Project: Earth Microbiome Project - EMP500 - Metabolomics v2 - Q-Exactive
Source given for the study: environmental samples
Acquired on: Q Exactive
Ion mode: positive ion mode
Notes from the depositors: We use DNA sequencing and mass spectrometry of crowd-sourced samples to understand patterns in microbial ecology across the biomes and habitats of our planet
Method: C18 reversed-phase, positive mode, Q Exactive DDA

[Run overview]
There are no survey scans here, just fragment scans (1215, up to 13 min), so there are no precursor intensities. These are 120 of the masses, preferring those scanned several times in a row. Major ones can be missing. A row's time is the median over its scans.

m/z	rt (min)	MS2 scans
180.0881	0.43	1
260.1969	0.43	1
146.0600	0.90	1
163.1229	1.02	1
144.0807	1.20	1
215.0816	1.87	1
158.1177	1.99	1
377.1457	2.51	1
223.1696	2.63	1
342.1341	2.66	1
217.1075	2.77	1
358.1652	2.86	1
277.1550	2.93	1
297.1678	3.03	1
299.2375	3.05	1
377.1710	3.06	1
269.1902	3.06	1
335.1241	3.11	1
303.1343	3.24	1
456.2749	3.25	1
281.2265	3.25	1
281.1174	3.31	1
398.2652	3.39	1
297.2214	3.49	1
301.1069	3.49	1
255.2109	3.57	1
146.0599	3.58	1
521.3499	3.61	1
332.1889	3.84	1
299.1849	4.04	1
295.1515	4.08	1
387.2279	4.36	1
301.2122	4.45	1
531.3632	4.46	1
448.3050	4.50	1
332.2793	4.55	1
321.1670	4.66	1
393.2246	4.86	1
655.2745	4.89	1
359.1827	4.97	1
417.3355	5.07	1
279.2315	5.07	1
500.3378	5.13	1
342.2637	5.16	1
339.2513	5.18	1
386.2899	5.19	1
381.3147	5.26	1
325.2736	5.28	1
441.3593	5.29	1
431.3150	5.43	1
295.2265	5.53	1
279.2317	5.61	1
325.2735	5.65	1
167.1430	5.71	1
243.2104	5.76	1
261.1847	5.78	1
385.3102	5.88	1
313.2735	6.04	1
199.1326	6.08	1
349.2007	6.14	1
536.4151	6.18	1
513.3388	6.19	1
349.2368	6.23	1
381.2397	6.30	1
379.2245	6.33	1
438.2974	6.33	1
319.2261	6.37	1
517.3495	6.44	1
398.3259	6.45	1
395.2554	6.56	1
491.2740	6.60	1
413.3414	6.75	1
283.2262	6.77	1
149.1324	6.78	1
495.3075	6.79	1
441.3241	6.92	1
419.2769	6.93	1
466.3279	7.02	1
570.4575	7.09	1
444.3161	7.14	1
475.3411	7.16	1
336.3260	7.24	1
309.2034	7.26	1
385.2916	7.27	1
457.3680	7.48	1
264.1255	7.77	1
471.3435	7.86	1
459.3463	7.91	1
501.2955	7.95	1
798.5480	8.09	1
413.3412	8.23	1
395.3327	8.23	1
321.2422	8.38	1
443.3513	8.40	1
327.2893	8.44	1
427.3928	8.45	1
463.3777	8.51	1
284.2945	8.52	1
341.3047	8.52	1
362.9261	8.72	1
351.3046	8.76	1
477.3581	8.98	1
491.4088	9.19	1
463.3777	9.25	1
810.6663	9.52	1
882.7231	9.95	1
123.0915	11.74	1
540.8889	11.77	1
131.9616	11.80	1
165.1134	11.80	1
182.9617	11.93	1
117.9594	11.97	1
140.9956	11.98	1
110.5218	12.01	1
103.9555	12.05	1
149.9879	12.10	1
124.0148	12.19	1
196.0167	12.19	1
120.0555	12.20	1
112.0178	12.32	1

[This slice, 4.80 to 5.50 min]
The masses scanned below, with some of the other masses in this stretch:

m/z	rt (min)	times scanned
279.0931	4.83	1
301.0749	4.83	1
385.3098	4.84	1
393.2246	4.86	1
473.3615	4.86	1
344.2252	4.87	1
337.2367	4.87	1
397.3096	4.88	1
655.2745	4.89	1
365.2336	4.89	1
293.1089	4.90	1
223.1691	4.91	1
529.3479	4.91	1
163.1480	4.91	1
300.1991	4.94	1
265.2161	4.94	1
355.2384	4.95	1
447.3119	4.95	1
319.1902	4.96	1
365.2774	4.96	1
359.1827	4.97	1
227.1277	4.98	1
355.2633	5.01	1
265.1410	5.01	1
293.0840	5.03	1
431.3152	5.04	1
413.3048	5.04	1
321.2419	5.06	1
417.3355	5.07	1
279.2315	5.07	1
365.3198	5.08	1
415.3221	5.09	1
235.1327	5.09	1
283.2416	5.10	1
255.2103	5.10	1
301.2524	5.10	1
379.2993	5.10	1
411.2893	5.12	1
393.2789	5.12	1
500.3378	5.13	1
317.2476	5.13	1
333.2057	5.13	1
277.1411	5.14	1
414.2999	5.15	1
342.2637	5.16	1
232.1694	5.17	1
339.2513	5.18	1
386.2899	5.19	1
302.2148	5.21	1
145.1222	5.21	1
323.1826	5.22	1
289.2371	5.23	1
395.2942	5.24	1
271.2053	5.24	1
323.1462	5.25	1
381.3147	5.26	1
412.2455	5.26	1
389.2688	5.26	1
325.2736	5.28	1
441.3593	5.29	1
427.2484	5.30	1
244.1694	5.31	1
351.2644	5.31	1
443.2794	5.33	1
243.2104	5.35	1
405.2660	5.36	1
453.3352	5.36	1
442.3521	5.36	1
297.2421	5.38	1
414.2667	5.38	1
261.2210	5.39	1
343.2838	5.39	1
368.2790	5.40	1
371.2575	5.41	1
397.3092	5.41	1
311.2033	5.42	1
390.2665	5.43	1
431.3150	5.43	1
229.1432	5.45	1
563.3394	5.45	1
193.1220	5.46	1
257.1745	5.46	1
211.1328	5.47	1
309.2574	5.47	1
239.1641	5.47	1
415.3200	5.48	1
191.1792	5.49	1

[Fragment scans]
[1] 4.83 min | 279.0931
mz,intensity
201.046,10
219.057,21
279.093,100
The ion is C18H16OP+.

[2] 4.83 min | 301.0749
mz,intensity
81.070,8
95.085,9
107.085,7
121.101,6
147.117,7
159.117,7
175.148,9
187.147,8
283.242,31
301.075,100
Best ion formula, uncertain: C18H15NaOP+. Another ion of the same compound would help confirm this.

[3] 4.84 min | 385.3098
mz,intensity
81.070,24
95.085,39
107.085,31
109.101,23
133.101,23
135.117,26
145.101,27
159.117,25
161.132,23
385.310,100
The ion is C26H41O2+. Likely class: Steroids and steroid derivatives.
Peak formulas, by exact mass:
  81.070 C6H9+
  95.085 C7H11+
  107.085 C8H11+
  109.101 C8H13+
  133.101 C10H13+
  135.117 C10H15+
  145.101 C11H13+
  159.117 C12H15+
  161.132 C12H17+
  385.310 C26H41O2+ (precursor)

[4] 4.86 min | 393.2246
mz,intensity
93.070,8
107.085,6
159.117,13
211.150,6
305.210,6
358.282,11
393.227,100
Best ion formula, uncertain: C20H34NaO6+.
Peak formulas, by exact mass:
  93.070 C7H9+
  107.085 C8H11+
  159.117 C12H15+
  393.227 C20H34NaO6+ (precursor)
Candidates for C20H34O6 [M+Na]+, with the chance of each:
  CC1CCC2C(C)(CO)C(O)CCC2(C)C12CCC(CO)(CC(=O)O)O2, p=0.30
  CC1CCC2C(C)(CO)C(O)CCC2(C)C12CC(CO)(CC(=O)O)CO2, p=0.05
  other, p=0.65

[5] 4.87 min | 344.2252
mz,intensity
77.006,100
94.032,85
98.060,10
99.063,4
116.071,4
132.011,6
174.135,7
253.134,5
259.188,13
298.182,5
The ion is C18H34NO3S+.
Peak formulas, by exact mass:
  77.006 C2H5OS+
  94.032 C2H8NOS+
  98.060 C5H8NO+
  132.011 C4H6NO2S+

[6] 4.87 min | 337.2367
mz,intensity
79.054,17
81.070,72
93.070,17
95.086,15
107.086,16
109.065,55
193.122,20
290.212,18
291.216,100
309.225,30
Best ion formula, uncertain: C20H33O4+.
Peak formulas, by exact mass:
  79.054 C6H7+
  81.070 C6H9+
  93.070 C7H9+
  95.086 C7H11+
  107.086 C8H11+
  109.065 C7H9O+
  193.122 C12H17O2+

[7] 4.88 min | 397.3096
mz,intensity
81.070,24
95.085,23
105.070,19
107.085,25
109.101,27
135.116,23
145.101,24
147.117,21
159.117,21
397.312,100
The ion is C27H41O2+. Likely class: Steroids and steroid derivatives.
Peak formulas, by exact mass:
  81.070 C6H9+
  95.085 C7H11+
  105.070 C8H9+
  107.085 C8H11+
  109.101 C8H13+
  135.116 C10H15+
  145.101 C11H13+
  147.117 C11H15+
  159.117 C12H15+
  397.312 C27H41O2+ (precursor)
Candidates, with the chance of each:
  3beta,7alpha-Dihydroxy-5-cholestenoate, CC(CCCC(C)C1CCC2C3C(O)C=C4CC(O)CCC4(C)C3CCC12C)C(=O)O as [M+H-2H2O]+, p=0.22
  CC(CCCC(C)C1CCC2C3C=CC4=CC(O)CCC4(C)C3CCC12C)C(=O)O as [M+H-H2O]+, p=0.04
  3beta,4beta-dihydroxycholest-5-en-26-oate, CC(CCCC(C)C1CCC2C3CC=C4C(O)C(O)CCC4(C)C3CCC12C)C(=O)O as [M+H-2H2O]+, p=0.04
  other, p=0.70

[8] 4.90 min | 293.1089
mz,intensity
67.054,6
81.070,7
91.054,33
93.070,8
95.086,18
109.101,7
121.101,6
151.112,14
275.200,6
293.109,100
Low-mass fragments fit 109.101 C8H13+, 93.070 C7H9+, 91.054 C7H7+, 81.070 C6H9+, 67.054 C5H7+. Commonly read as 91.054 (benzyl or tropylium), though other structures fit. No formula scored well. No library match.

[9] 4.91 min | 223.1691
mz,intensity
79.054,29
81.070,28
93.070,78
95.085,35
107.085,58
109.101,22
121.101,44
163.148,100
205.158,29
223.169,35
The ion is C14H23O2+.
Peak formulas, by exact mass:
  79.054 C6H7+
  81.070 C6H9+
  93.070 C7H9+
  95.085 C7H11+
  107.085 C8H11+
  109.101 C8H13+
  121.101 C9H13+
  163.148 C12H19+ loss of C2H4O2
  205.158 C14H21O+ loss of H2O
  223.169 C14H23O2+ (precursor)

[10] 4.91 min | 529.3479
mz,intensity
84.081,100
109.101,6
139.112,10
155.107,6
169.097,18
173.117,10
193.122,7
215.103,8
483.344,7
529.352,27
Level 4: C27H49N2O8+.
Peak formulas, by exact mass:
  84.081 C5H10N+
  109.101 C8H13+
  139.112 C9H15O+
  155.107 C9H15O2+
  169.097 C8H13N2O2+
  173.117 C9H17O3+
  193.122 C12H17O2+
  215.103 C9H15N2O4+
  483.344 C26H47N2O6+ loss of CH2O2
  529.352 C27H49N2O8+ (precursor)

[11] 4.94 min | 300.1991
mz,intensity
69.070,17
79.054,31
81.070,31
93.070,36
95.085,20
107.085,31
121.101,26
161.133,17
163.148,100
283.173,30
The ion is C16H30NO2S+.
Peak formulas, by exact mass:
  69.070 C5H9+
  79.054 C6H7+
  81.070 C6H9+
  93.070 C7H9+
  95.085 C7H11+
  107.085 C8H11+
  121.101 C9H13+
  161.133 C12H17+
  163.148 C12H19+
  283.173 C16H27O2S+ loss of NH3

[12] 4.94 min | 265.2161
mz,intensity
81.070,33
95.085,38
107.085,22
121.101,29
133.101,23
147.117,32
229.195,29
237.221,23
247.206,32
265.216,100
The ion is C17H29O2+.
Peak formulas, by exact mass:
  81.070 C6H9+
  95.085 C7H11+
  107.085 C8H11+
  121.101 C9H13+
  133.101 C10H13+
  147.117 C11H15+
  229.195 C17H25+ loss of 2 H2O
  237.221 C16H29O+ loss of CO
  247.206 C17H27O+ loss of H2O
  265.216 C17H29O2+ (precursor)

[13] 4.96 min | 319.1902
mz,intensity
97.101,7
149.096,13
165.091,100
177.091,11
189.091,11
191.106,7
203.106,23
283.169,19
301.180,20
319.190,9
The ion is C19H27O4+.
Peak formulas, by exact mass:
  97.101 C7H13+
  149.096 C10H13O+
  165.091 C10H13O2+
  177.091 C11H13O2+
  189.091 C12H13O2+
  191.106 C12H15O2+
  203.106 C13H15O2+
  283.169 C19H23O2+ loss of 2 H2O
  301.180 C19H25O3+ loss of H2O
  319.190 C19H27O4+ (precursor)

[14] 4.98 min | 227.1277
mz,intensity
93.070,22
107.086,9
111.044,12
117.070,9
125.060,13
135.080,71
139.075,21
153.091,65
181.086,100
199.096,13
The ion is C12H19O4+.
Peak formulas, by exact mass:
  93.070 C7H9+
  107.086 C8H11+
  111.044 C6H7O2+
  117.070 C9H9+
  125.060 C7H9O2+
  135.080 C9H11O+ loss of C3H8O3
  139.075 C8H11O2+ loss of C4H8O2
  153.091 C9H13O2+ loss of C3H6O2
  181.086 C10H13O3+ loss of C2H6O
  199.096 C10H15O4+ loss of C2H4

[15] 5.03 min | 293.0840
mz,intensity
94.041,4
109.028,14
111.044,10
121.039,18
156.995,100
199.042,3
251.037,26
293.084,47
[M+H]+ of C15H16O4S: 4-((4-Isopropoxyphenyl)sulfonyl)phenol, CC(C)Oc1ccc(S(=O)(=O)c2ccc(O)cc2)cc1. Likely class: Benzene and substituted derivatives.
Peak formulas, by exact mass:
  109.028 C6H5O2+
  111.044 C6H7O2+
  156.995 C6H5O3S+ (piece *S(=O)(=O)c1ccc(O)cc1)
  251.037 C12H11O4S+ loss of C3H6
  293.084 C15H17O4S+ (precursor)
Candidates for C15H16O4S [M+H]+, with the chance of each:
  4-((4-Isopropoxyphenyl)sulfonyl)phenol, CC(C)Oc1ccc(S(=O)(=O)c2ccc(O)cc2)cc1, p=0.91
  other, p=0.09

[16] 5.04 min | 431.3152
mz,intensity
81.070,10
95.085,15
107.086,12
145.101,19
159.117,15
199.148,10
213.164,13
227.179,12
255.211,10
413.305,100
Level 2: C27H46O6 | [M+H-2H2O]+ | C(CCC(CO)C(=O)O)C(C)C1CCC2C3C(O)CC4CC(O)CCC4(C)C3CC(O)C12C.
Peak formulas, by exact mass:
  95.085 C7H11+
  107.086 C8H11+
  145.101 C11H13+
  159.117 C12H15+
  199.148 C15H19+
  213.164 C16H21+
  227.179 C17H23+
  255.211 C19H27+
  413.305 C27H41O3+ loss of H2O

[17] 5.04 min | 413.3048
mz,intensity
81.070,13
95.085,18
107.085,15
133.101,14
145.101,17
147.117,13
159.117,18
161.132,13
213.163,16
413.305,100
The ion is C27H41O3+. Likely class: Steroids and steroid derivatives.
Peak formulas, by exact mass:
  81.070 C6H9+
  95.085 C7H11+
  107.085 C8H11+
  133.101 C10H13+
  145.101 C11H13+
  147.117 C11H15+
  159.117 C12H15+
  161.132 C12H17+
  213.163 C16H21+
  413.305 C27H41O3+ (precursor)
Candidates for C27H44O5 [M+H-2H2O]+, with the chance of each:
  CC(=CCCC(C)C1CCC2C3C(O)CC4CC(O)CCC4(C)C3CC(O)C12C)C(=O)O, p=0.12
  other, p=0.88

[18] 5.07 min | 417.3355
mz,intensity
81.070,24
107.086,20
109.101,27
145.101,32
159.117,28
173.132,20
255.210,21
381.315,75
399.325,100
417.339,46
Likely formula C27H48O5 ([M+H-2H2O]+, ion C27H45O3+). Likely class: Steroids and steroid derivatives.
Peak formulas, by exact mass:
  81.070 C6H9+
  107.086 C8H11+
  109.101 C8H13+
  145.101 C11H13+
  159.117 C12H15+
  173.132 C13H17+
  255.210 C19H27+
  381.315 C27H41O+ loss of 2 H2O
  399.325 C27H43O2+ loss of H2O
  417.339 C27H45O3+ (precursor)
Candidates for C27H48O5 [M+H-2H2O]+, with the chance of each:
  CC(CO)CC(O)CC(C)C1CCC2C3C(O)CC4CC(O)CCC4(C)C3CC(O)C12C, p=0.06
  Latimerol, CC(CCCC(CO)CO)C1CCC2C3C(O)CC4CC(O)CCC4(C)C3CC(O)C12C, p=0.05
  5beta-Bufol, CC(CCCC(C)(O)CO)C1CCC2C3C(O)CC4CC(O)CCC4(C)C3CC(O)C12C, p=0.04
  other, p=0.85

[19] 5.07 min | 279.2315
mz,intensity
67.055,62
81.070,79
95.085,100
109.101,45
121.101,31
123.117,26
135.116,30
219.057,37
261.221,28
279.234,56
The ion is C18H31O2+. Likely class: Fatty Acyls.
Peak formulas, by exact mass:
  67.055 C5H7+
  81.070 C6H9+
  95.085 C7H11+
  109.101 C8H13+
  121.101 C9H13+
  123.117 C9H15+
  135.116 C10H15+
  261.221 C18H29O+ loss of H2O
  279.234 C18H31O2+ (precursor)

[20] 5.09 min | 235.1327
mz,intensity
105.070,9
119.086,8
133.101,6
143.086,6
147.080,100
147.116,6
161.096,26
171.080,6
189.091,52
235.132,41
The ion is C14H19O3+.
Peak formulas, by exact mass:
  105.070 C8H9+
  119.086 C9H11+
  133.101 C10H13+
  143.086 C11H11+ loss of C3H8O3
  147.080 C10H11O+ loss of C4H8O2
  147.116 C11H15+ loss of C3H4O3
  161.096 C11H13O+ loss of C3H6O2
  171.080 C12H11O+
  189.091 C12H13O2+ loss of C2H6O
  235.132 C14H19O3+ (precursor)

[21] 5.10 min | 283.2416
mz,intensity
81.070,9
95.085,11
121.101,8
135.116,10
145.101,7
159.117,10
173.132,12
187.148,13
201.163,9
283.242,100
The ion is C21H31+.
Peak formulas, by exact mass:
  81.070 C6H9+
  95.085 C7H11+
  121.101 C9H13+
  135.116 C10H15+
  145.101 C11H13+
  159.117 C12H15+
  173.132 C13H17+
  187.148 C14H19+ loss of C7H12
  201.163 C15H21+ loss of C6H10
  283.242 C21H31+ (precursor)
Candidates for C21H34O2 [M+H-2H2O]+, with the chance of each:
  C=CC1CCC2C3C(O)CC4CC(O)CCC4(C)C3CCC12C, p=0.16
  C=CC1CCC2C3CCC4CC(O)CCC4(C)C3CC(O)C12C, p=0.09
  other, p=0.75

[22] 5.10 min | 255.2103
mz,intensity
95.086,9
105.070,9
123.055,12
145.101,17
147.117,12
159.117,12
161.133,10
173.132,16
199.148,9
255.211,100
The ion is C19H27+. Likely class: Steroids and steroid derivatives.
Peak formulas, by exact mass:
  95.086 C7H11+
  105.070 C8H9+
  145.101 C11H13+
  147.117 C11H15+
  159.117 C12H15+ loss of C7H12
  161.133 C12H17+ loss of C7H10
  173.132 C13H17+ loss of C6H10
  199.148 C15H19+ loss of C4H8
  255.211 C19H27+ (precursor)

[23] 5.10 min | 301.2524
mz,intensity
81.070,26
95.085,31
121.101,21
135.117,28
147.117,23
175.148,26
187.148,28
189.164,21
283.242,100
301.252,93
The ion is C21H33O+. Likely class: Steroids and steroid derivatives.
Peak formulas, by exact mass:
  81.070 C6H9+
  95.085 C7H11+
  121.101 C9H13+
  135.117 C10H15+
  147.117 C11H15+
  175.148 C13H19+
  187.148 C14H19+
  189.164 C14H21+
  283.242 C21H31+ loss of H2O
  301.252 C21H33O+ (precursor)

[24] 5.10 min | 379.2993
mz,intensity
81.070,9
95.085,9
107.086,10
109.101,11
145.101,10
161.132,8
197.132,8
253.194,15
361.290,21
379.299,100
The ion is C27H39O+. Likely class: Steroids and steroid derivatives.
Peak formulas, by exact mass:
  81.070 C6H9+
  95.085 C7H11+
  107.086 C8H11+
  109.101 C8H13+
  145.101 C11H13+
  161.132 C12H17+
  197.132 C15H17+
  253.194 C19H25+
  361.290 C27H37+ loss of H2O
  379.299 C27H39O+ (precursor)

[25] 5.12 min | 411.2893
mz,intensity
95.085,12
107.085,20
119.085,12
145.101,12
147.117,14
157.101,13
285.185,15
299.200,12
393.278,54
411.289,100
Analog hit: Iloprost | CC#CCC(C)C(O)C=CC1C(O)CC2CC(=CCCCC(=O)O)CC21 | [M+H-H2O]+ | delta +68.0626 | +C5H8. Ion formula C27H39O3+. The formula is firmer than the structure.
Peak formulas, by exact mass:
  95.085 C7H11+
  107.085 C8H11+
  119.085 C9H11+
  145.101 C11H13+
  147.117 C11H15+
  157.101 C12H13+
  285.185 C19H25O2+
  393.278 C27H37O2+ loss of H2O
  411.289 C27H39O3+ (precursor)

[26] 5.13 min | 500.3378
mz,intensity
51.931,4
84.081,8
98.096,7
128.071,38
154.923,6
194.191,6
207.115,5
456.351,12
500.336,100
Low-mass fragments fit 128.071 C6H10NO2+, 98.096 C6H12N+, 84.081 C5H10N+. Commonly read as 84.081 (lysine or pipecolate immonium), though other structures fit. No formula scored well. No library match.

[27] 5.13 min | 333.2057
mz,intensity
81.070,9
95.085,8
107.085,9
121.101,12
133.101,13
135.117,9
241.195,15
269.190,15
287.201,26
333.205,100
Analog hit: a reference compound | C=C1CCC2C(C)(C(=O)O)CCCC2(C)C1CCC(=CCO)CO | [M+H-H2O]+ | delta +13.9793 | +O -H2. That gives C20H29O4+. The link is tentative.
Peak formulas, by exact mass:
  81.070 C6H9+
  95.085 C7H11+
  107.085 C8H11+
  121.101 C9H13+
  133.101 C10H13+
  135.117 C10H15+
  269.190 C19H25O+ loss of CH2O2 + H2O
  287.201 C19H27O2+ loss of CH2O2
  333.205 C20H29O4+ (precursor)

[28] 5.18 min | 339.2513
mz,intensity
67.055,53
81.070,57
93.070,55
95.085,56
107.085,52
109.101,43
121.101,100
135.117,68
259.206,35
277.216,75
Tentative: FA 20:3;O2 (C20H34O4, [M+H]+). Belongs to fatty acid.
Peak formulas, by exact mass:
  67.055 C5H7+
  81.070 C6H9+
  93.070 C7H9+
  95.085 C7H11+
  107.085 C8H11+
  109.101 C8H13+
  121.101 C9H13+
  135.117 C10H15+

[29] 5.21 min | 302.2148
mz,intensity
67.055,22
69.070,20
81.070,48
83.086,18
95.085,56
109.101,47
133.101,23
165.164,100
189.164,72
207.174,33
Best ion formula, uncertain: C16H32NO2S+.
Peak formulas, by exact mass:
  67.055 C5H7+
  69.070 C5H9+
  81.070 C6H9+
  83.086 C6H11+
  95.085 C7H11+
  109.101 C8H13+
  133.101 C10H13+
  165.164 C12H21+
  189.164 C14H21+
  207.174 C14H23O+

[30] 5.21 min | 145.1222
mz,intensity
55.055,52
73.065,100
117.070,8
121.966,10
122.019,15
The ion is C8H17O2+.
Peak formulas, by exact mass:
  55.055 C4H7+ loss of C4H10O2
  73.065 C4H9O+ loss of C4H8O

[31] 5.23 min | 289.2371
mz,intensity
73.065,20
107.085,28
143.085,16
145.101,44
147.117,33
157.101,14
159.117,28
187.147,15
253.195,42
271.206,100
Best ion formula, uncertain: C16H33O4+. Another ion of the same compound would help confirm this.
Peak formulas, by exact mass:
  73.065 C4H9O+
  107.085 C8H11+
  145.101 C11H13+
  147.117 C11H15+
  187.147 C14H19+

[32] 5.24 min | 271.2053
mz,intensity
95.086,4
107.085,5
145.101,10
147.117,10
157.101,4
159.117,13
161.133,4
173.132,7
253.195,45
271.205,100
The ion is C19H27O+. Likely class: Steroids and steroid derivatives.
Peak formulas, by exact mass:
  95.086 C7H11+
  107.085 C8H11+
  145.101 C11H13+
  147.117 C11H15+
  157.101 C12H13+
  159.117 C12H15+
  161.133 C12H17+
  173.132 C13H17+ loss of C6H10O
  253.195 C19H25+ loss of H2O
  271.205 C19H27O+ (precursor)

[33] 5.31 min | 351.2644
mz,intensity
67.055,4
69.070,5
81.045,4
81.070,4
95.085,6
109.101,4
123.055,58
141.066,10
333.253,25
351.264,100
Best ion formula, uncertain: C20H35N2O3+.
Peak formulas, by exact mass:
  67.055 C5H7+
  69.070 C5H9+
  81.045 C4H5N2+
  81.070 C6H9+
  95.085 C7H11+
  109.101 C8H13+
  123.055 C6H7N2O+
  141.066 C6H9N2O2+
  333.253 C20H33N2O2+ loss of H2O
  351.264 C20H35N2O3+ (precursor)

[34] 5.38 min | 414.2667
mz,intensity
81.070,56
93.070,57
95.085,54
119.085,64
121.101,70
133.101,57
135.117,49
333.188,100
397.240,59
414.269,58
The ion is C22H40NO4S+.
Peak formulas, by exact mass:
  81.070 C6H9+
  93.070 C7H9+
  95.085 C7H11+
  119.085 C9H11+
  121.101 C9H13+
  133.101 C10H13+
  135.117 C10H15+
  333.188 C20H29O2S+
  397.240 C22H37O4S+ loss of NH3
  414.269 C22H40NO4S+ (precursor)

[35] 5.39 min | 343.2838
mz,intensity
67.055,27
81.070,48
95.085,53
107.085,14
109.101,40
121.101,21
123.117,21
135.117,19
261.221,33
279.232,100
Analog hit: FA 18:2 ethyl ester | [M+H]+ | delta +34.0055 | +H2O2. Formula C20H38O4, [M+H]+. Probably two hydroxyls across a double bond; the site is not known. Treat the relationship as a lead only.
Peak formulas, by exact mass:
  81.070 C6H9+
  95.085 C7H11+
  107.085 C8H11+
  109.101 C8H13+
  121.101 C9H13+
  123.117 C9H15+
  135.117 C10H15+
  279.232 C18H31O2+

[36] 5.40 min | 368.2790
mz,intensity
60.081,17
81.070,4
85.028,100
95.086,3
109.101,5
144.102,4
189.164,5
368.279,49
Fragments are those of a acylcarnitine. Mass fits CAR 14:2, C21H37NO4, as [M+H]+.
Peak formulas, by exact mass:
  60.081 C3H10N+
  81.070 C6H9+
  85.028 C4H5O2+
  109.101 C8H13+
  144.102 C7H14NO2+
  189.164 C14H21+
  368.279 C21H38NO4+ (precursor)

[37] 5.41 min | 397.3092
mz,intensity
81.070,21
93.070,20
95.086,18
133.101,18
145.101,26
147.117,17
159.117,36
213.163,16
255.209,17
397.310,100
The ion is C27H41O2+. Likely class: Steroids and steroid derivatives.
Peak formulas, by exact mass:
  81.070 C6H9+
  93.070 C7H9+
  95.086 C7H11+
  133.101 C10H13+
  145.101 C11H13+
  147.117 C11H15+
  159.117 C12H15+
  213.163 C16H21+
  397.310 C27H41O2+ (precursor)

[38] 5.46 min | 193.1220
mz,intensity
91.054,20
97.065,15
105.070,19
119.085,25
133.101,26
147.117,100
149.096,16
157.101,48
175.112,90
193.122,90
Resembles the [M+H-H2O]+ spectrum of 5-(6-Methyl-6-hydroxyheptyl)furan-2(5H)-one (CC(C)(O)CCCCCC1C=CC(=O)O1, m/z 195.1380); the precursor differs by -H2. Ion formula C12H17O2+. The formula is firmer than the structure.
Peak formulas, by exact mass:
  91.054 C7H7+
  97.065 C6H9O+ loss of C6H8O
  105.070 C8H9+ loss of C4H8O2
  119.085 C9H11+ loss of C3H6O2
  133.101 C10H13+ loss of C2H4O2
  147.117 C11H15+ loss of CH2O2
  149.096 C10H13O+ loss of C2H4O
  157.101 C12H13+ loss of 2 H2O
  175.112 C12H15O+ loss of H2O
  193.122 C12H17O2+ (precursor)

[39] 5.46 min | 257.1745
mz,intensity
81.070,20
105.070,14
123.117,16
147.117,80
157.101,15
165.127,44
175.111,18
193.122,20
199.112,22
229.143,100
Likely formula C14H24O4 ([M+H]+, ion C14H25O4+). Likely class: Fatty Acyls.
Peak formulas, by exact mass:
  81.070 C6H9+
  105.070 C8H9+
  123.117 C9H15+
  147.117 C11H15+
  157.101 C12H13+
  165.127 C11H17O+ loss of C3H8O3
  175.111 C12H15O+
  193.122 C12H17O2+
  229.143 C12H21O4+ loss of C2H4

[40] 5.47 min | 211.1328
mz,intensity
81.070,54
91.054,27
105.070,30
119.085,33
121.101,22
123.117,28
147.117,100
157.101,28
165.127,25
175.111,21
Tentatively the lipid FA 12:2;O2 (C12H20O4, [M+H-H2O]+).
Peak formulas, by exact mass:
  81.070 C6H9+
  91.054 C7H7+
  105.070 C8H9+
  119.085 C9H11+ loss of C3H8O3
  121.101 C9H13+ loss of C3H6O3
  123.117 C9H15+ loss of C3H4O3
  147.117 C11H15+ loss of CH2O2 + H2O
  157.101 C12H13+ loss of 3 H2O
  165.127 C11H17O+ loss of CH2O2
  175.111 C12H15O+ loss of 2 H2O

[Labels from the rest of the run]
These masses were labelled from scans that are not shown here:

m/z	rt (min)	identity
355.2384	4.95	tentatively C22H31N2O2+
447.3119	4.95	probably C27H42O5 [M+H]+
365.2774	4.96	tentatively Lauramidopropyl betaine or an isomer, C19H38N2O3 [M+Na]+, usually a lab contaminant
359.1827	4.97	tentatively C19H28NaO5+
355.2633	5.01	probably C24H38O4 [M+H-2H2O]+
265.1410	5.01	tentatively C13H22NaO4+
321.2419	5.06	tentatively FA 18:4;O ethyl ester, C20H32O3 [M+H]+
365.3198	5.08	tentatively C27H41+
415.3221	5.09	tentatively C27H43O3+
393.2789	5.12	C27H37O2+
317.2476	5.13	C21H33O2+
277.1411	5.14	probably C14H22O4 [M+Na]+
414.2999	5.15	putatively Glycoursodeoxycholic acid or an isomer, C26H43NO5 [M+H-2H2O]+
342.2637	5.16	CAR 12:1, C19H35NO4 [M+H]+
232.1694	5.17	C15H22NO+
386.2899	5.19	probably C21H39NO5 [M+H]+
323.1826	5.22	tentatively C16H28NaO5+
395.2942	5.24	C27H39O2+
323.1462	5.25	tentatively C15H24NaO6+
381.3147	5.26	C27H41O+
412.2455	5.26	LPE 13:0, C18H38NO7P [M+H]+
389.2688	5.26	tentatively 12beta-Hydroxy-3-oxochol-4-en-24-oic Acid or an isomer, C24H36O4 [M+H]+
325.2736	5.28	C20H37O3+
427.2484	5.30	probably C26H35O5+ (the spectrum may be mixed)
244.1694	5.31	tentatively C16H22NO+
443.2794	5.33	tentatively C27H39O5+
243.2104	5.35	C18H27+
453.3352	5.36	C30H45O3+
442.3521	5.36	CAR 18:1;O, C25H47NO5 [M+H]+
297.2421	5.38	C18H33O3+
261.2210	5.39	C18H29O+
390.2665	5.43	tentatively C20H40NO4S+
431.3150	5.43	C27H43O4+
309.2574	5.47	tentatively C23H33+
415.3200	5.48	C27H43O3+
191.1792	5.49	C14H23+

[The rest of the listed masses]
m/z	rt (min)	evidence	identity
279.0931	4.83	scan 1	probably C18H16OP+
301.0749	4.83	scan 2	tentatively C18H15NaOP+
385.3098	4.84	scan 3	C26H41O2+
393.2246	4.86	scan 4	tentatively C20H34NaO6+
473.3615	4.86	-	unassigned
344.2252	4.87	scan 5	C18H34NO3S+
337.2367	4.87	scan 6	tentatively C20H33O4+
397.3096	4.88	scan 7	C27H41O2+
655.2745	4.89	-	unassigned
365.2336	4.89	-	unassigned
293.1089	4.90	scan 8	unassigned
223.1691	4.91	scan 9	C14H23O2+
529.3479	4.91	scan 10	C27H49N2O8+
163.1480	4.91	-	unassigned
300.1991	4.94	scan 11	C16H30NO2S+
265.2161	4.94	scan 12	C17H29O2+
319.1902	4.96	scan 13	C19H27O4+
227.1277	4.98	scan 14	C12H19O4+
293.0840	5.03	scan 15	4-((4-Isopropoxyphenyl)sulfonyl)phenol, C15H16O4S [M+H]+, usually a lab contaminant
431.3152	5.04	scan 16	putatively CC(CCCC(CO)C(=O)O)C1CCC2C3C(O)CC4CC(O)CCC4(C)C3CC(O)C12C, C27H46O6 [M+H-2H2O]+
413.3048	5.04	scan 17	C27H41O3+
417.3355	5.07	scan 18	probably C27H48O5 [M+H-2H2O]+
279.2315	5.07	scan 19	C18H31O2+
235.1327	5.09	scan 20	C14H19O3+
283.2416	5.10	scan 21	C21H31+
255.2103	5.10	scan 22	C19H27+
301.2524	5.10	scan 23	C21H33O+
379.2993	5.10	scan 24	C27H39O+
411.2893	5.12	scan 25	C27H39O3+
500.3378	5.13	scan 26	unassigned
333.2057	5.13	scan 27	C20H29O4+
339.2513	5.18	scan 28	tentatively FA 20:3;O2 or an isomer, C20H34O4 [M+H]+
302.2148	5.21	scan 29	tentatively C16H32NO2S+
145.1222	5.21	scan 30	C8H17O2+
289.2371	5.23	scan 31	tentatively C16H33O4+
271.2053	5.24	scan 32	C19H27O+
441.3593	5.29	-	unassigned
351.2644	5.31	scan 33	tentatively C20H35N2O3+
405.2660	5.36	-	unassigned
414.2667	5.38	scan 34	C22H40NO4S+
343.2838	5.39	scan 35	probably C20H38O4 [M+H]+
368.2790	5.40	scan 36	CAR 14:2, C21H37NO4 [M+H]+
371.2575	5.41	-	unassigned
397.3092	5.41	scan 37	C27H41O2+
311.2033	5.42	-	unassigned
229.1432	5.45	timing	probably [M+H]+ of the molecule that gives 211.1328 (tentatively FA 12:2;O2)
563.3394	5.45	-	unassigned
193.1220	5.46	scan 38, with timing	probably [M+H-2H2O]+ of the molecule that gives 211.1328 (tentatively FA 12:2;O2)
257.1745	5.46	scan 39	probably C14H24O4 [M+H]+
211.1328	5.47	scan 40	tentatively FA 12:2;O2, C12H20O4 [M+H-H2O]+
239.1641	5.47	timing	probably [M+H-H2O]+ of the molecule that gives 257.1745 (C14H24O4)

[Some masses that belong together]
- At 5.46 min, 2 masses probably come from one molecule, C14H24O4: 257.1745 [M+H]+ and 239.1641 [M+H-H2O]+.
- At 5.47 min, 3 masses probably come from one molecule, tentatively FA 12:2;O2 (C12H20O4): 211.1328 [M+H-H2O]+, 229.1432 [M+H]+ and 193.1220 [M+H-2H2O]+.